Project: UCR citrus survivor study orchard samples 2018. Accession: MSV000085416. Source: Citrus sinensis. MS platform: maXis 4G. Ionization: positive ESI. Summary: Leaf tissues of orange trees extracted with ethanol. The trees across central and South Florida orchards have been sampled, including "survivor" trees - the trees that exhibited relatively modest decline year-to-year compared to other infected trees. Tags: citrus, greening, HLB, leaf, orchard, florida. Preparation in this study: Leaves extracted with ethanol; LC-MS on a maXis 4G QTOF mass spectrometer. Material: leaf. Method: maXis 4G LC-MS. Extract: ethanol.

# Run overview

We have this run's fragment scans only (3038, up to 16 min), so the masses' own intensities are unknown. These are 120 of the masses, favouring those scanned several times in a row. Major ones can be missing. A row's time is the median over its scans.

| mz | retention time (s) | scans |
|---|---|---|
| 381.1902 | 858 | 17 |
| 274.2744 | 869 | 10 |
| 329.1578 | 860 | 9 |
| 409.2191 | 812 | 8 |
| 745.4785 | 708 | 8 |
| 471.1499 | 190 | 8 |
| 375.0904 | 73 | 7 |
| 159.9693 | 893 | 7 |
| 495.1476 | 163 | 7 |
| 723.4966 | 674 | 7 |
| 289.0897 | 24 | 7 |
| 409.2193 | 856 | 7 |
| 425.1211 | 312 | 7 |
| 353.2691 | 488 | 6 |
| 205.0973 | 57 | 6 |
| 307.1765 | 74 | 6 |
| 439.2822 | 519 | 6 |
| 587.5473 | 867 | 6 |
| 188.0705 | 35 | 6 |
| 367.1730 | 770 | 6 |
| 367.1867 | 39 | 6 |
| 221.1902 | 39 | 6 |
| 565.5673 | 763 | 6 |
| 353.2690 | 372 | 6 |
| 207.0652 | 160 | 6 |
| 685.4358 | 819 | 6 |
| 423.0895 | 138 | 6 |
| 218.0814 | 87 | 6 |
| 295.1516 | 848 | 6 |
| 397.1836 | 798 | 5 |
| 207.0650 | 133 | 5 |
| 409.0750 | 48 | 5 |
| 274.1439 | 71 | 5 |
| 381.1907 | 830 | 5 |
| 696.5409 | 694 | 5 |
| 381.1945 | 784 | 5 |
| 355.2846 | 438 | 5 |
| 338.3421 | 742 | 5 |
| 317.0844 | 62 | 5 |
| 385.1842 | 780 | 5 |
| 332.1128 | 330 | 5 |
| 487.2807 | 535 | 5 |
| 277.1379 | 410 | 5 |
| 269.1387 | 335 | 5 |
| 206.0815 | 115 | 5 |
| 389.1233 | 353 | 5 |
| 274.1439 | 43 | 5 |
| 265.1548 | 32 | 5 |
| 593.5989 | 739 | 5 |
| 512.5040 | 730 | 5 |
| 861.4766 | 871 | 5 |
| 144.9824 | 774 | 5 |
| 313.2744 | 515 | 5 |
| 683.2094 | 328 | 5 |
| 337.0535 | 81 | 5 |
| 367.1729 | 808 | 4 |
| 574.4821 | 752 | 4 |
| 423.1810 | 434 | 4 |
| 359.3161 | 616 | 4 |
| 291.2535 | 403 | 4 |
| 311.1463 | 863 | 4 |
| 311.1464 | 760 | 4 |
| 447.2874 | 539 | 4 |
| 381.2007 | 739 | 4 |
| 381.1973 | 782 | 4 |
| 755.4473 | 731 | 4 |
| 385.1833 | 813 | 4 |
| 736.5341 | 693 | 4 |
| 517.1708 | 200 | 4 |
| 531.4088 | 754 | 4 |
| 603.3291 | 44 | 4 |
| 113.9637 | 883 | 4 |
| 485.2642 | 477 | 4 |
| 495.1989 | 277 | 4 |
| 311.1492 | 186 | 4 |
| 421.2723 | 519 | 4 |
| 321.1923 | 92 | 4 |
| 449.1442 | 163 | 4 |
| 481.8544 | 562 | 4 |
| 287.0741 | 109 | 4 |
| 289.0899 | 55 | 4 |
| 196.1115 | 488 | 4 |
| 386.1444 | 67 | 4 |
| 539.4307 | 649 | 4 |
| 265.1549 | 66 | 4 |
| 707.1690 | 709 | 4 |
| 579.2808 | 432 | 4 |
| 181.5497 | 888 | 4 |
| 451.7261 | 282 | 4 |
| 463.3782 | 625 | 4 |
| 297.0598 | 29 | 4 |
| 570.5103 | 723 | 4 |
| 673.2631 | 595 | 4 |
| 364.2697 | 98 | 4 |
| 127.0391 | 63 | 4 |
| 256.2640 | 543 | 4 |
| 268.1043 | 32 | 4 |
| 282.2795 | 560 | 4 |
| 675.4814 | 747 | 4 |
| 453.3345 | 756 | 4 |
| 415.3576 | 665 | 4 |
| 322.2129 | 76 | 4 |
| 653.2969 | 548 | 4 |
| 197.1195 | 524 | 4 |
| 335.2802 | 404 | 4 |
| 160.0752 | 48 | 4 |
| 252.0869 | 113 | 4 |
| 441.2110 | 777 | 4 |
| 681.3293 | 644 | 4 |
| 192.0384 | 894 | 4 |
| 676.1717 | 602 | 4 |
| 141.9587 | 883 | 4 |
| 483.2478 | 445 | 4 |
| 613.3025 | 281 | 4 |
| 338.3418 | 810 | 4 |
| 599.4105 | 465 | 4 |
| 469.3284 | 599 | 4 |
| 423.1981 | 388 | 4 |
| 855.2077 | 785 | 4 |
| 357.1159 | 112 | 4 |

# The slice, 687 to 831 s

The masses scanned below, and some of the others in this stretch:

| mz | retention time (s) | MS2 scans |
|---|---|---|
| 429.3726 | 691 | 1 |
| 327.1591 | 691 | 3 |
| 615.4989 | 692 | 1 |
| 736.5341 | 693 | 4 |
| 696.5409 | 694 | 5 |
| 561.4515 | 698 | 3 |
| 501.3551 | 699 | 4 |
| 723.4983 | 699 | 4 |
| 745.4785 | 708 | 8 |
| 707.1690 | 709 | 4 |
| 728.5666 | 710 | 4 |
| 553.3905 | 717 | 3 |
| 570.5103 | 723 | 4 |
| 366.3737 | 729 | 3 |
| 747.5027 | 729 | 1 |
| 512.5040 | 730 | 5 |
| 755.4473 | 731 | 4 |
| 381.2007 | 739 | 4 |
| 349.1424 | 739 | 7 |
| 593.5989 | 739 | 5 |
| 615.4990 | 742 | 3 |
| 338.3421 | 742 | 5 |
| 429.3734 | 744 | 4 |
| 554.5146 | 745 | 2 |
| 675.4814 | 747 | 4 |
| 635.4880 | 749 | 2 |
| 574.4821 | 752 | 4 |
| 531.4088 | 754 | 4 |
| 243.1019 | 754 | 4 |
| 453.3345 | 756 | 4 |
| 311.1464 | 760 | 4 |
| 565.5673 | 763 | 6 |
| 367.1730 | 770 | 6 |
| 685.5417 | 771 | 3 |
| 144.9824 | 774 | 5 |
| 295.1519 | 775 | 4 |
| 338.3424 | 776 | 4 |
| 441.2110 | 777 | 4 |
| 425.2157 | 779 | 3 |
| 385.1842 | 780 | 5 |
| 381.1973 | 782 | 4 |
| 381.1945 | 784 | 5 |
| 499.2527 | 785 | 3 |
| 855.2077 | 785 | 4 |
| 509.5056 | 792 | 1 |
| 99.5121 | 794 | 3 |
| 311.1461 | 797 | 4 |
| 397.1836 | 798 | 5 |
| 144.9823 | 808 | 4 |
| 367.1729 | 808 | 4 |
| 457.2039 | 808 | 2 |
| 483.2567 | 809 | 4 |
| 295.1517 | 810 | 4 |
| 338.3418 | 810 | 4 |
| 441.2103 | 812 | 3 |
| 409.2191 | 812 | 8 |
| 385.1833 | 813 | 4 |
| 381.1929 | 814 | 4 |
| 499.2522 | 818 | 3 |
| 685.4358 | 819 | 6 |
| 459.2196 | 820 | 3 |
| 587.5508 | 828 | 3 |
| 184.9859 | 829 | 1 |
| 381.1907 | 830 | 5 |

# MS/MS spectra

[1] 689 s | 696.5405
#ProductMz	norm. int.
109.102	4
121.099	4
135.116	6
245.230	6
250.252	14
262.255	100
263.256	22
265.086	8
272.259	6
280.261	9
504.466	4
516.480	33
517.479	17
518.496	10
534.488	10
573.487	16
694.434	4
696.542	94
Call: The ion is C40H74NO8+. A better scan would help confirm this.

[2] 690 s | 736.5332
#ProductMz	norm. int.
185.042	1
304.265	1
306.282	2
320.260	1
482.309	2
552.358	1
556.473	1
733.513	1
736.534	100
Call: Best ion formula, uncertain: C40H75NNaO9+. A better scan would help confirm this.

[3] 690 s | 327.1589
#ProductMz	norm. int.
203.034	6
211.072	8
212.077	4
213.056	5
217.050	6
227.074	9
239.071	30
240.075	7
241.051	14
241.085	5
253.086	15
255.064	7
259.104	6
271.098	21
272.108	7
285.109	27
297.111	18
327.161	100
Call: The ion is C20H23O4+. A better scan would help confirm this.

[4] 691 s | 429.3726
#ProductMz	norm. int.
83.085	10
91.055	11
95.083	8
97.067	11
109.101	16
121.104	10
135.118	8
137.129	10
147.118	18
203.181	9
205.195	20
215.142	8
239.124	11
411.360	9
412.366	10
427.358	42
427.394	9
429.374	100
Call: The ion is C29H49O2+.

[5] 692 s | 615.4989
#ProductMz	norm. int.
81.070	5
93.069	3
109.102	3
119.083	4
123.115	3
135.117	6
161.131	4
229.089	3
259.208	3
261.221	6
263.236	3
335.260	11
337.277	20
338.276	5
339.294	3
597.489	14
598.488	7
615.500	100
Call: The ion is C39H67O5+. A better scan would help confirm this.

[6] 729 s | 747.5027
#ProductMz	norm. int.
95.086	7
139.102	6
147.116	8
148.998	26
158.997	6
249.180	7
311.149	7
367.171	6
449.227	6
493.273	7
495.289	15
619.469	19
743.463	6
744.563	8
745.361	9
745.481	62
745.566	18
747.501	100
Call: Low-mass fragments fit 147.116 C11H15+, 95.086 C7H11+. No confident formula. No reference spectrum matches.

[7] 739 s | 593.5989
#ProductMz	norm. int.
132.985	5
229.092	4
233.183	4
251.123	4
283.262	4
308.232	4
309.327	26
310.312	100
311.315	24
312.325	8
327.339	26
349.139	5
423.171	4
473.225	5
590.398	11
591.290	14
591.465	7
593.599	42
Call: Best ion formula, uncertain: C38H77N2O2+.

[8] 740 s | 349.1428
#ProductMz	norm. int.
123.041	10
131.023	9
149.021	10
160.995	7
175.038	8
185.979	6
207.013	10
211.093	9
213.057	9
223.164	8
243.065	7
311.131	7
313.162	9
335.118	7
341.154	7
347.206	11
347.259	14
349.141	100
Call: Best ion formula, uncertain: C20H22NaO4+. This ion alone may not settle the call.

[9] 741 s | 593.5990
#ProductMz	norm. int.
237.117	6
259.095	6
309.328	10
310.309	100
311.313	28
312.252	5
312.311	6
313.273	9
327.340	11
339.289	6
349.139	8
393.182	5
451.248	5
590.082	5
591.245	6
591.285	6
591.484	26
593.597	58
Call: [M+H]+ of C38H76N2O2; a weak lead is CCCCCCCCCCCCCCCCCC(=O)NCCNC(=O)CCCCCCCCCCCCCCCCC or something close to it. Class: Fatty Acyls.
Peak assignments: 309.328 C20H41N2+; 310.309 C20H40NO+; 593.597 precursor

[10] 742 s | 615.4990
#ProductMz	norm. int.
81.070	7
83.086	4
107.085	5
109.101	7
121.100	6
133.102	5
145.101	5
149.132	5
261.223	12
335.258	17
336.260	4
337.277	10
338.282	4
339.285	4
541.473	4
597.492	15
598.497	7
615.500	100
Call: C39H67O5+; most likely C39H66O5 as [M+H]+. No structure assigned.

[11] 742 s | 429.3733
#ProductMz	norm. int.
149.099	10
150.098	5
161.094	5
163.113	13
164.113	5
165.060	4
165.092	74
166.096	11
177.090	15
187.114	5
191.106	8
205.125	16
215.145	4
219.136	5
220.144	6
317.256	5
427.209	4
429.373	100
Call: The ion is C29H49O2+. A better scan would help confirm this.
Peak assignments: 165.092 C10H13O2+; 177.090 C11H13O2+; 429.373 precursor
Chance of each structure for C29H48O2 [M+H]+: 0.24 Cc1c(C)c2c(c(C)c1O)C=CC(C)(CCCC(C)CCCC(C)CCCC(C)C)O2; 0.04 C=C(C)C(CCC(C)CCCC(C)C)CCC1(C)CCc2c(C)c(O)c(C)c(C)c2O1; 0.72 something else

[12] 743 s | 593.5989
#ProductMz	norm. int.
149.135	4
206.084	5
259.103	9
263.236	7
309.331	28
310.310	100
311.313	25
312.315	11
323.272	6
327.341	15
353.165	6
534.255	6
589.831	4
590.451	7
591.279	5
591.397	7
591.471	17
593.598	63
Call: [M+H]+ of C38H76N2O2; a weak lead is CCCCCCCCCCCCCCCCCC(=O)NCCNC(=O)CCCCCCCCCCCCCCCCC or something close to it.
Peak assignments: 310.310 C20H40NO+; 593.598 precursor

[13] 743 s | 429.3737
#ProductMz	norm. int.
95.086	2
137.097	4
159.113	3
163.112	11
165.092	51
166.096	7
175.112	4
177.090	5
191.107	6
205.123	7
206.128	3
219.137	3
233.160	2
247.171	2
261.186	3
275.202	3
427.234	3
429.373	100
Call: The ion is C29H49O2+. A better scan would help confirm this.
Peak assignments: 95.086 C7H11+; 137.097 C9H13O+; 163.112 C11H15O+; 165.092 C10H13O2+; 175.112 C12H15O+; 191.107 C12H15O2+; 205.123 C13H17O2+; 219.137 C14H19O2+; 429.373 precursor

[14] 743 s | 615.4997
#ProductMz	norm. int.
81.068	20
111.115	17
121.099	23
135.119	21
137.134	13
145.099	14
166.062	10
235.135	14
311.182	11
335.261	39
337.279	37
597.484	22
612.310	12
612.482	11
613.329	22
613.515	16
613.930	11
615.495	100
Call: The ion is C39H67O5+. A better scan would help confirm this.

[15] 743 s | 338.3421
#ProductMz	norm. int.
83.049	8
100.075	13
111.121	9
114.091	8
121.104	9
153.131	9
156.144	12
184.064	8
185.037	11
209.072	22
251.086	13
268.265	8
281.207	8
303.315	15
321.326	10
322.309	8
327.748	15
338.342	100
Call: Best ion formula, uncertain: C22H44NO+. A better scan would help confirm this.

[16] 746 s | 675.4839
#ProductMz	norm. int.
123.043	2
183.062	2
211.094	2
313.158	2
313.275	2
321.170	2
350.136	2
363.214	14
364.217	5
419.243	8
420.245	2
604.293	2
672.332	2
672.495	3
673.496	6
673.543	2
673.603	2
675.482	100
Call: Best ion formula, uncertain: C38H68NaO8+. A better scan would help confirm this.

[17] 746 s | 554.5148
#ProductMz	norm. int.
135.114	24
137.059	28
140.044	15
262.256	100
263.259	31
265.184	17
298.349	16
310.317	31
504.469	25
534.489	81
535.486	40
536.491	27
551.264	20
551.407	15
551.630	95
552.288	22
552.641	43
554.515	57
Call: Best ion formula, uncertain: C34H68NO4+. Much of the strong signal is not assigned to this ion.

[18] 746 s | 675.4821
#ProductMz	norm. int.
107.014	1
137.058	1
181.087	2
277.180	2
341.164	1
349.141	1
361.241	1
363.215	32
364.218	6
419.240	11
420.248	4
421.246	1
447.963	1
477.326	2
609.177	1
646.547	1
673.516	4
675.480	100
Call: C38H68NaO8+; most likely C38H68O8 as [M+Na]+. No structure assigned.
Peak assignments: 181.087 C10H13O3+; 277.180 C17H25O3+; 363.215 C19H32NaO5+; 419.240 C22H36NaO6+; 420.248 C22H37NaO6+•; 675.480 precursor

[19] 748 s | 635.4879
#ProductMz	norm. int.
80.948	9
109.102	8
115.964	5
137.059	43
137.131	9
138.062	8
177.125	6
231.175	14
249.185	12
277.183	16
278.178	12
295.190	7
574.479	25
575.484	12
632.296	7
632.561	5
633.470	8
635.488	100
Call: Low-mass fragments fit 109.102 C8H13+. No confident formula. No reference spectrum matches.

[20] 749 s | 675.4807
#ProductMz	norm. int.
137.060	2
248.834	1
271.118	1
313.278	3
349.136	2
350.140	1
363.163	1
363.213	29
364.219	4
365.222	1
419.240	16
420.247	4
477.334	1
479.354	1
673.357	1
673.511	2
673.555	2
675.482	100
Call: C38H68NaO8+; most likely C38H68O8 as [M+Na]+. No structure assigned.
Peak assignments: 137.060 C8H9O2+; 363.213 C19H32NaO5+; 419.240 C22H36NaO6+; 420.247 C22H37NaO6+•; 675.482 precursor

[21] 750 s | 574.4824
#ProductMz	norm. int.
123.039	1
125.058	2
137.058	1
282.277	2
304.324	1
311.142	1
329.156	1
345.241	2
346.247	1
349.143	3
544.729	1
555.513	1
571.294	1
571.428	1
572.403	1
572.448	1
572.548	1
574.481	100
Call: Best ion formula, uncertain: C36H64NO4+. A better scan would help confirm this.

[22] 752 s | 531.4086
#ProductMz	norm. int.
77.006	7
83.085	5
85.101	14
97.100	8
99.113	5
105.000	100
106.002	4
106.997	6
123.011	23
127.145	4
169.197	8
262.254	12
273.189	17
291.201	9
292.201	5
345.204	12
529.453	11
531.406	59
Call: C30H59O5S+; most likely C30H58O5S as [M+H]+. No structure assigned. A better scan would help confirm this.
Peak assignments: 77.006 C2H5OS+; 83.085 C6H11+; 85.101 C6H13+; 97.100 C7H13+; 105.000 C3H5O2S+; 106.997 C2H3O5+; 123.011 C3H7O3S+; 273.189 C15H29O2S+; 531.406 precursor
Chance of each structure for C30H58O5S [M+H]+: 0.19 Didodecyl 3,3'-sulphinylbispropionate, CCCCCCCCCCCCOC(=O)CC[S+]([O-])CCC(=O)OCCCCCCCCCCCC; 0.10 CCCCCCCCCCCCOC(=O)CCSCCC(=O)OCCCCCCC(O)CCCCC; 0.71 something else

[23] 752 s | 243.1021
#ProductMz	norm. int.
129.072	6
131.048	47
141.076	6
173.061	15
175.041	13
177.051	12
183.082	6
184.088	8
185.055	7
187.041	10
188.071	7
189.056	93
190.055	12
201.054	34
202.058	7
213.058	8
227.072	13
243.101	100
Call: The ion is C15H15O3+. A better scan would help confirm this.

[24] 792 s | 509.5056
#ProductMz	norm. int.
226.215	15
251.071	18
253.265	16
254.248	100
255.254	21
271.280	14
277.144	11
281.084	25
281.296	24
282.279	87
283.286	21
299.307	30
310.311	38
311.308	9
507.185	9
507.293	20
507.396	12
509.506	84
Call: C32H65N2O2+; most likely C32H64N2O2 as [M+H]+. No structure assigned.
Peak assignments: 253.265 C16H33N2+; 254.248 C16H32NO+; 281.296 C18H37N2+; 282.279 C18H36NO+; 299.307 C18H39N2O+; 310.311 C20H40NO+; 509.506 precursor
Chance of each structure for C32H64N2O2 [M+H]+: 0.50 N-[2-(tetradecanoylamino)ethyl]hexadecanamide, CCCCCCCCCCCCCCCC(=O)NCCNC(=O)CCCCCCCCCCCCC; 0.50 something else

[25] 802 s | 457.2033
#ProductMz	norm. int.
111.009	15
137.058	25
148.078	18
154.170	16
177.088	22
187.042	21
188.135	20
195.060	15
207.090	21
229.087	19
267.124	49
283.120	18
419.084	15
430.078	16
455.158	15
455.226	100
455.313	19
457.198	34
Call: Best ion formula, uncertain: C20H34NaO10+. This spectrum alone may not be enough to confirm it. Much of the strong signal is not assigned to this ion.

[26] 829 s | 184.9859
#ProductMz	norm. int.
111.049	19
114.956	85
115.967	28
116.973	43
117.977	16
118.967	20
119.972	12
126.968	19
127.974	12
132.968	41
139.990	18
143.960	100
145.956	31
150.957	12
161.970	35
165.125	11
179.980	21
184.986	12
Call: Likely inorganic or metal-containing ion.

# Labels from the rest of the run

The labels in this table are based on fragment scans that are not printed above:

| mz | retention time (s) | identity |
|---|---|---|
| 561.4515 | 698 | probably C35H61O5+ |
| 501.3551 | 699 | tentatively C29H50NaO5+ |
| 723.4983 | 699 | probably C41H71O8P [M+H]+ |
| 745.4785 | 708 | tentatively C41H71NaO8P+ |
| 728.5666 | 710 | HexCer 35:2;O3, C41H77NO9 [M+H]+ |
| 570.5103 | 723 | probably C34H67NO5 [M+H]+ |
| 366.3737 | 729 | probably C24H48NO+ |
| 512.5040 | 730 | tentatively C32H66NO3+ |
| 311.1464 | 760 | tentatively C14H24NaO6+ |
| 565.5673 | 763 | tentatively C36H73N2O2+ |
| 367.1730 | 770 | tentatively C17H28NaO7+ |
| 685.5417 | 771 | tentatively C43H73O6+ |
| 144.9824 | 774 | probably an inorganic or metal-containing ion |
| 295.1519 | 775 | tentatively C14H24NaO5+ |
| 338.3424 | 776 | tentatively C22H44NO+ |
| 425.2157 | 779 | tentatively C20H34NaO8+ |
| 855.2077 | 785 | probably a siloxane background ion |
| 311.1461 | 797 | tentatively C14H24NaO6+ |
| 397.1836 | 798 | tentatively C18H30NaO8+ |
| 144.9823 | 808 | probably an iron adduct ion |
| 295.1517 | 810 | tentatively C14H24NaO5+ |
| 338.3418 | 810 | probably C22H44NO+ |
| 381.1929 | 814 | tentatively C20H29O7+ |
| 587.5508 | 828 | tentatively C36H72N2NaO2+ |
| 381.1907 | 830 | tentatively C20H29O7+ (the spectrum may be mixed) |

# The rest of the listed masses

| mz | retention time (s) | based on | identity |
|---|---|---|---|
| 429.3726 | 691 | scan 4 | probably C29H49O2+ |
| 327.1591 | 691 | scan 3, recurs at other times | probably C20H23O4+ (perhaps background, or a peak's tail) |
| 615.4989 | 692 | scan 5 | probably C39H67O5+ |
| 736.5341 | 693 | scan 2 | tentatively C40H75NNaO9+ |
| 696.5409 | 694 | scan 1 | probably C40H74NO8+ |
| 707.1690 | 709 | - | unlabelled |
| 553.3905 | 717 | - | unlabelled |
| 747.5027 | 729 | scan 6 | unlabelled |
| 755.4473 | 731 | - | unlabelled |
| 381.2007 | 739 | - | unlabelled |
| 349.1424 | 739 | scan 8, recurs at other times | tentatively C20H22NaO4+ (perhaps background, or a peak's tail) |
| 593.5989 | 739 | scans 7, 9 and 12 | tentatively CCCCCCCCCCCCCCCCCC(=O)NCCNC(=O)CCCCCCCCCCCCCCCCC or an isomer, C38H76N2O2 [M+H]+, usually a lab contaminant |
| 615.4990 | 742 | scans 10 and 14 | probably C39H66O5 [M+H]+ |
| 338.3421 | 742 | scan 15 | tentatively C22H44NO+ |
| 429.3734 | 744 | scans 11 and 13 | probably C29H49O2+ |
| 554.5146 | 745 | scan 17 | tentatively C34H68NO4+ (the spectrum may be mixed) |
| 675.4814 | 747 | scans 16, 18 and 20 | probably C38H68O8 [M+Na]+ |
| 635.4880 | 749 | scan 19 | unlabelled |
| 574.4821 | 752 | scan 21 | tentatively C36H64NO4+ |
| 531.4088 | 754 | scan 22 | probably C30H58O5S [M+H]+ |
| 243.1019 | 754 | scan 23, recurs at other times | probably C15H15O3+ (perhaps background, or a peak's tail) |
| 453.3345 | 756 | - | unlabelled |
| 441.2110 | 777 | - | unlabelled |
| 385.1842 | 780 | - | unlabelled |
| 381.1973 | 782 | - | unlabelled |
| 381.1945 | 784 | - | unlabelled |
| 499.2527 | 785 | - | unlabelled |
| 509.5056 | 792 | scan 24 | probably C32H64N2O2 [M+H]+ |
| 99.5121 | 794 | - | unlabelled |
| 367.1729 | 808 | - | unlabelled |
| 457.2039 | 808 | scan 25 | tentatively C20H34NaO10+ (the spectrum may be mixed) |
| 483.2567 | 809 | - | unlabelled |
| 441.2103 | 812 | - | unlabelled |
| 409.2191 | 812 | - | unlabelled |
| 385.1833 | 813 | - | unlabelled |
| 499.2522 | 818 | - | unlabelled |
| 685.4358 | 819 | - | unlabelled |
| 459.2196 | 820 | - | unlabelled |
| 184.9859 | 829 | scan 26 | probably an inorganic or metal-containing ion |